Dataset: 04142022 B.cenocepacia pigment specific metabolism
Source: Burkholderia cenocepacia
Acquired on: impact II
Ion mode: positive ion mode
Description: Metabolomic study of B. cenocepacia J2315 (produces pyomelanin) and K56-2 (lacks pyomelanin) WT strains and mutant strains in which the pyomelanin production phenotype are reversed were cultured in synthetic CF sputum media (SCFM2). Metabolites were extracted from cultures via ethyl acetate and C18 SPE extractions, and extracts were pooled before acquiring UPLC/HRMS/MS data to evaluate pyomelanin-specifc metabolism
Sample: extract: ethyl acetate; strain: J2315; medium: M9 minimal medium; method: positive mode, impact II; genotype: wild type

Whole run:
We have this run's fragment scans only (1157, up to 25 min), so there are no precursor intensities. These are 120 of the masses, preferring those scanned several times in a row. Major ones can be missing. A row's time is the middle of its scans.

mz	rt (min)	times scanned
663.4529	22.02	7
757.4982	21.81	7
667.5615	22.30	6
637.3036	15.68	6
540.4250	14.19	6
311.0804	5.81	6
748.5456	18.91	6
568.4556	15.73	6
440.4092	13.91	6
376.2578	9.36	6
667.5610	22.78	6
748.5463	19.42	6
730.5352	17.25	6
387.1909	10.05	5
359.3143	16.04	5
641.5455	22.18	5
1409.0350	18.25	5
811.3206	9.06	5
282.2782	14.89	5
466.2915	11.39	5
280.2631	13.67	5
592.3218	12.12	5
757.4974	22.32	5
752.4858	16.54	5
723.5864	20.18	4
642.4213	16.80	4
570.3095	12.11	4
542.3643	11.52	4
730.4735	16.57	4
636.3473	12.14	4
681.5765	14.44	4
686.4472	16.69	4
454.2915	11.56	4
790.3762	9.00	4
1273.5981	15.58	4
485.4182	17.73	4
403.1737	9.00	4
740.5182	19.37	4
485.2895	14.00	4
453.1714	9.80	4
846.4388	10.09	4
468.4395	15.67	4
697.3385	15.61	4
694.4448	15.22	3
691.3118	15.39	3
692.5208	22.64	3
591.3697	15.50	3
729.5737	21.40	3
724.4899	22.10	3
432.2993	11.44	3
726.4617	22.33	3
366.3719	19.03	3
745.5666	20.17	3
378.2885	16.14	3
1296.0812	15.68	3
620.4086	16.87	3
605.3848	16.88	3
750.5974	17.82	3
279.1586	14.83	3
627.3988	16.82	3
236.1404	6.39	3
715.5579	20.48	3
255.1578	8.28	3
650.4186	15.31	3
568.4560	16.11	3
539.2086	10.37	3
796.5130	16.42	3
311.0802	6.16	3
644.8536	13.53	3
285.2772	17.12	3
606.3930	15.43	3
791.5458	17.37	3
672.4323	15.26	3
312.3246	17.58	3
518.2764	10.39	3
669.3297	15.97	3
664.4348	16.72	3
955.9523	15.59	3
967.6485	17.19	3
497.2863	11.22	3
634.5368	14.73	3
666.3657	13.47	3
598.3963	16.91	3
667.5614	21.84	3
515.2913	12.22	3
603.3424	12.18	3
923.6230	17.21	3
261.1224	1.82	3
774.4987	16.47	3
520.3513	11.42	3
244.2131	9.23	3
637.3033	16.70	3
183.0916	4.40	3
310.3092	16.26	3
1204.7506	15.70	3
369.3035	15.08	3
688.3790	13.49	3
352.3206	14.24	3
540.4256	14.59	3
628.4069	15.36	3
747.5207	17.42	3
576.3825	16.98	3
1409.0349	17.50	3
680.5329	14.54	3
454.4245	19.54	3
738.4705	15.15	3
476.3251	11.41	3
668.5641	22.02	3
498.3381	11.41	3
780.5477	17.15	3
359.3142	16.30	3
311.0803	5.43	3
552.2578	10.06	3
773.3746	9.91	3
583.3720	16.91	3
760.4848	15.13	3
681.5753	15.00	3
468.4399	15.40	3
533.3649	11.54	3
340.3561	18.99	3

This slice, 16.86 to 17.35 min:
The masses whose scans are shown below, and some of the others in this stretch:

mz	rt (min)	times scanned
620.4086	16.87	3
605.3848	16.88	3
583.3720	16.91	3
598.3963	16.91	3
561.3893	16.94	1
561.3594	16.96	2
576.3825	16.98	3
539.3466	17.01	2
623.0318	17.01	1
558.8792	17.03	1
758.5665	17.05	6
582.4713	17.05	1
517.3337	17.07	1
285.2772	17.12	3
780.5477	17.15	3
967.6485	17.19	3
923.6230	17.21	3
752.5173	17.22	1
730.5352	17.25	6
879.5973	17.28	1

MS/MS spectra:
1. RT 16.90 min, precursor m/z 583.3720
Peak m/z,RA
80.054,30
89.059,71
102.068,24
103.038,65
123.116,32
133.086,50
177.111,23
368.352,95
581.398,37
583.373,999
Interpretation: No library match. No confident formula. By mass alone: 123.116 C9H15+, 103.038 C4H7O3+, 89.059 C4H9O2+. Commonly read as 89.059 (polyethylene glycol unit), though other structures fit.

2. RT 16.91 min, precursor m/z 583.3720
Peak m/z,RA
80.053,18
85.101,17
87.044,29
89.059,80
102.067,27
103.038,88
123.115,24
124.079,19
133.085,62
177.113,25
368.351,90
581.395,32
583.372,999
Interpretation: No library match. No confident formula. By mass alone: 103.038 C4H7O3+, 89.059 C4H9O2+, 87.044 C4H7O2+, 85.101 C6H13+. Commonly read as 89.059 (polyethylene glycol unit), though other structures fit.

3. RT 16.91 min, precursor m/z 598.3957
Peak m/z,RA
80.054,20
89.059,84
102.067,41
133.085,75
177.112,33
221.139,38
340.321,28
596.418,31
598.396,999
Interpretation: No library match. Tentative formulas, best first: C32H56NO9+, score 0.15. By mass alone: 89.059 C4H9O2+. Commonly read as 89.059 (polyethylene glycol unit), though other structures fit.

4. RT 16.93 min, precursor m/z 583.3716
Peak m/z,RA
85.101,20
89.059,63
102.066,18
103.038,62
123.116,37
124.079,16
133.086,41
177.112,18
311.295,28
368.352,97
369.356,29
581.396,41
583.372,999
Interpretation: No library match. No confident formula. By mass alone: 123.116 C9H15+, 103.038 C4H7O3+, 89.059 C4H9O2+, 85.101 C6H13+. Commonly read as 89.059 (polyethylene glycol unit), though other structures fit.

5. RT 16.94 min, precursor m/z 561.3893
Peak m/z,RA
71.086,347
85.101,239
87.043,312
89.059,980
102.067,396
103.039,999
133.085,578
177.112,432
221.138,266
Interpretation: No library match. Tentative formulas, best first: C30H58O7P+, score 0.41. By mass alone: 103.039 C4H7O3+, 89.059 C4H9O2+, 87.043 C4H7O2+, 85.101 C6H13+, 71.086 C5H11+. Commonly read as 89.059 (polyethylene glycol unit), though other structures fit.

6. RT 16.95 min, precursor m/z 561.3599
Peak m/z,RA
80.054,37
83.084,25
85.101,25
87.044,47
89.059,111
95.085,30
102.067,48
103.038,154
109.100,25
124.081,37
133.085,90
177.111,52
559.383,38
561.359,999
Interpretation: Ion formula probably C25H49N6O8+. This spectrum alone may not be enough to confirm it.
Ranked candidates for C25H48N6O8 [M+H]+:
0.46 deferoxamine, CC(=O)N(O)CCCCCNC(=O)CCC(=O)N(O)CCCCCNC(=O)CCC(=O)N(O)CCCCCN
0.54 other
Assigned peaks:
m/z 561.359 C25H49N6O8+ (precursor)
m/z 177.111 C8H17O4+
m/z 133.085 C6H13O3+
m/z 109.100 C8H13+
m/z 103.038 C4H7O3+
m/z 95.085 C7H11+
m/z 89.059 C4H9O2+
m/z 87.044 C4H7O2+
m/z 85.101 C6H13+
m/z 83.084 C6H11+

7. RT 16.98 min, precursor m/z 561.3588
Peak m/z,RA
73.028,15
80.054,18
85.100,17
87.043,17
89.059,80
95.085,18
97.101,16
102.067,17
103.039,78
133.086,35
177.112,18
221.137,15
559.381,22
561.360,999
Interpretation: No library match. No confident formula. By mass alone: 103.039 C4H7O3+, 97.101 C7H13+, 95.085 C7H11+, 89.059 C4H9O2+, 87.043 C4H7O2+, 85.100 C6H13+, 73.028 C3H5O2+. Commonly read as 89.059 (polyethylene glycol unit), though other structures fit.

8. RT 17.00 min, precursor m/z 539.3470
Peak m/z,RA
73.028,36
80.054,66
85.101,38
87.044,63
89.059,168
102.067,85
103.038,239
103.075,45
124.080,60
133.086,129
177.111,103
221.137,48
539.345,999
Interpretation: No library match. No confident formula. By mass alone: 103.038 C4H7O3+, 89.059 C4H9O2+, 87.044 C4H7O2+, 85.101 C6H13+, 73.028 C3H5O2+. Commonly read as 89.059 (polyethylene glycol unit), though other structures fit.

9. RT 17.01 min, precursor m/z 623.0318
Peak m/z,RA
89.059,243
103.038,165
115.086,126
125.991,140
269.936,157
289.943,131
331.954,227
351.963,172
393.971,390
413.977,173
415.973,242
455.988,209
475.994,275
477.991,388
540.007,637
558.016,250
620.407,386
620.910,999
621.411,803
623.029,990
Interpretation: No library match. No confident formula. By mass alone: 115.086 C5H11N2O+, 103.038 C4H7O3+, 89.059 C4H9O2+. Commonly read as 89.059 (polyethylene glycol unit), though other structures fit.

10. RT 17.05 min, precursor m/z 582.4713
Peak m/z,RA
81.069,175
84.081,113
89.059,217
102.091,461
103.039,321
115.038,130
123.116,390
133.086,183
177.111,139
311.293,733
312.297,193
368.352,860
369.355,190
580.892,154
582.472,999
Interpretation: The ion is C34H64NO6+.
Assigned peaks:
m/z 582.472 C34H64NO6+ (precursor)
m/z 368.352 C23H46NO2+
m/z 311.293 C20H39O2+
m/z 123.116 C9H15+
m/z 115.038 C5H7O3+
m/z 103.039 C4H7O3+
m/z 102.091 C5H12NO+
m/z 84.081 C5H10N+
m/z 81.069 C6H9+

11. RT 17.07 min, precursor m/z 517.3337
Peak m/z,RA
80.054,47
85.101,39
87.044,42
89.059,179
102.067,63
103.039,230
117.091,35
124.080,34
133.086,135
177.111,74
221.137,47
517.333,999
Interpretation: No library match. Tentative formulas, best first: C27H49O9+, score 0.22. By mass alone: 103.039 C4H7O3+, 89.059 C4H9O2+, 87.044 C4H7O2+, 85.101 C6H13+. Commonly read as 89.059 (polyethylene glycol unit), though other structures fit.

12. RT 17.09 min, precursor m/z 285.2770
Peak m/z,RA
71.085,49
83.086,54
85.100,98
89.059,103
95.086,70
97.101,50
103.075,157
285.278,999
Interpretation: [M+H]+ of C18H36O2; a weak lead is stearic acid, CCCCCCCCCCCCCCCCCC(=O)O or something close to it.
Assigned peaks:
m/z 285.278 C18H37O2+ (precursor)
m/z 103.075 C5H11O2+
m/z 97.101 C7H13+
m/z 95.086 C7H11+
m/z 85.100 C6H13+
m/z 83.086 C6H11+
m/z 71.085 C5H11+

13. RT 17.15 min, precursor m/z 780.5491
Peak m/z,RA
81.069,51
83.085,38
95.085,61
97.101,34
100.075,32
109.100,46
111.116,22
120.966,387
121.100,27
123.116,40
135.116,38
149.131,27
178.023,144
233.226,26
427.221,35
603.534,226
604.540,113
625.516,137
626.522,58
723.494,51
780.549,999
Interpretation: The ion is C42H80NNaO8P+. Class: Glycerophospholipids.
Assigned peaks:
m/z 780.549 C42H80NNaO8P+ (precursor)
m/z 723.494 C39H73NaO8P+ (C3H7N lost)
m/z 233.226 C17H29+
m/z 178.023 C3H10NNaO4P+
m/z 149.131 C11H17+
m/z 135.116 C10H15+
m/z 123.116 C9H15+
m/z 121.100 C9H13+
m/z 111.116 C8H15+
m/z 100.075 C5H10NO+
m/z 97.101 C7H13+
m/z 95.085 C7H11+
m/z 83.085 C6H11+
m/z 81.069 C6H9+

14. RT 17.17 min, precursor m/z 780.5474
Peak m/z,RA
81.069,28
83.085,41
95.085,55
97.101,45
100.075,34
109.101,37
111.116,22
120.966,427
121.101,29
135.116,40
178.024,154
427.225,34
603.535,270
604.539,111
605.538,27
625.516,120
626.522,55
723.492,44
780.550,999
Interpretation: The ion is C42H80NNaO8P+.
Assigned peaks:
m/z 780.550 C42H80NNaO8P+ (precursor)
m/z 723.492 C39H73NaO8P+ (C3H7N lost)
m/z 178.024 C3H10NNaO4P+
m/z 135.116 C10H15+
m/z 121.101 C9H13+
m/z 111.116 C8H15+
m/z 109.101 C8H13+
m/z 100.075 C5H10NO+
m/z 97.101 C7H13+
m/z 95.085 C7H11+
m/z 83.085 C6H11+
m/z 81.069 C6H9+

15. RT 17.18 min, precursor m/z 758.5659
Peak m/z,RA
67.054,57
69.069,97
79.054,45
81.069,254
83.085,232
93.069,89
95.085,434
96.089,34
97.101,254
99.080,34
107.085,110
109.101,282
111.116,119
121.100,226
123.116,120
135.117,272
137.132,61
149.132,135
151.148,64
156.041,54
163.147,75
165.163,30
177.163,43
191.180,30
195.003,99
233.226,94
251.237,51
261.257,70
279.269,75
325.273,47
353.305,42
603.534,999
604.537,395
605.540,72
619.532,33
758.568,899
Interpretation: Ion formula probably C42H81NO8P+.
Assigned peaks:
m/z 758.568 C42H81NO8P+ (precursor)
m/z 603.534 C39H71O4+
m/z 353.305 C22H41O3+
m/z 325.273 C20H37O3+
m/z 279.269 C19H35O+
m/z 261.257 C19H33+
m/z 251.237 C17H31O+
m/z 233.226 C17H29+
m/z 177.163 C13H21+
m/z 163.147 C12H19+
m/z 156.041 C3H11NO4P+
m/z 151.148 C11H19+
m/z 149.132 C11H17+
m/z 137.132 C10H17+
m/z 135.117 C10H15+
m/z 123.116 C9H15+
m/z 121.100 C9H13+
m/z 111.116 C8H15+
m/z 109.101 C8H13+
m/z 107.085 C8H11+
m/z 97.101 C7H13+
m/z 95.085 C7H11+
m/z 93.069 C7H9+
m/z 83.085 C6H11+
m/z 81.069 C6H9+
m/z 79.054 C6H7+
m/z 69.069 C5H9+
m/z 67.054 C5H7+

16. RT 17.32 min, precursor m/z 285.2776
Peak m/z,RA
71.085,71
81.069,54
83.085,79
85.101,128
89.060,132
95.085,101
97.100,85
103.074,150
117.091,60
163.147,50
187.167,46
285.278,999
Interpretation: [M+H]+ of C18H36O2; a weak lead is stearic acid, CCCCCCCCCCCCCCCCCC(=O)O or something close to it. Class: Fatty Acyls.
Assigned peaks:
m/z 285.278 C18H37O2+ (precursor)
m/z 117.091 C6H13O2+
m/z 103.074 C5H11O2+
m/z 97.100 C7H13+
m/z 95.085 C7H11+
m/z 85.101 C6H13+
m/z 83.085 C6H11+
m/z 81.069 C6H9+
m/z 71.085 C5H11+

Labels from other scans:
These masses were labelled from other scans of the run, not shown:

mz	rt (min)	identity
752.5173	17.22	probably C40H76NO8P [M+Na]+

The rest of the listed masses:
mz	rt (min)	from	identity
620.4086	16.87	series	probably a PEG-type polymer or detergent, one of a series with steps of C2H4O
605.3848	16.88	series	probably a PEG-type polymer or detergent, one of a series with steps of C2H4O
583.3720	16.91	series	probably a PEG-type polymer or detergent, one of a series with steps of C2H4O
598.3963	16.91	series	probably a PEG-type polymer or detergent, one of a series with steps of C2H4O
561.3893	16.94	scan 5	unassigned
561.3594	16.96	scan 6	tentatively C25H49N6O8+
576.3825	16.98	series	probably a PEG-type polymer or detergent, one of a series with steps of C2H4O
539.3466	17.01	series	probably a PEG-type polymer or detergent, one of a series with steps of C2H4O
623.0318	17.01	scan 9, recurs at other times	unassigned (perhaps background, or a peak's tail)
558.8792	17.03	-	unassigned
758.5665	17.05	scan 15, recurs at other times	tentatively C42H81NO8P+ (perhaps background, or a peak's tail)
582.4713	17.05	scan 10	C34H64NO6+
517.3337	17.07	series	probably a PEG-type polymer or detergent, one of a series with steps of C2H4O
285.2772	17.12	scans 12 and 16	tentatively stearic acid or an isomer, C18H36O2 [M+H]+
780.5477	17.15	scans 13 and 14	C42H80NNaO8P+
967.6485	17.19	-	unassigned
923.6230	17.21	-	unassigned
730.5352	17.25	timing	probably [M+H]+ of the molecule that gives 752.5173 (C40H76NO8P)
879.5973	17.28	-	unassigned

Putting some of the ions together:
- At 17.22 min, 2 masses probably come from one molecule, C40H76NO8P: 752.5173 [M+Na]+ and 730.5352 [M+H]+.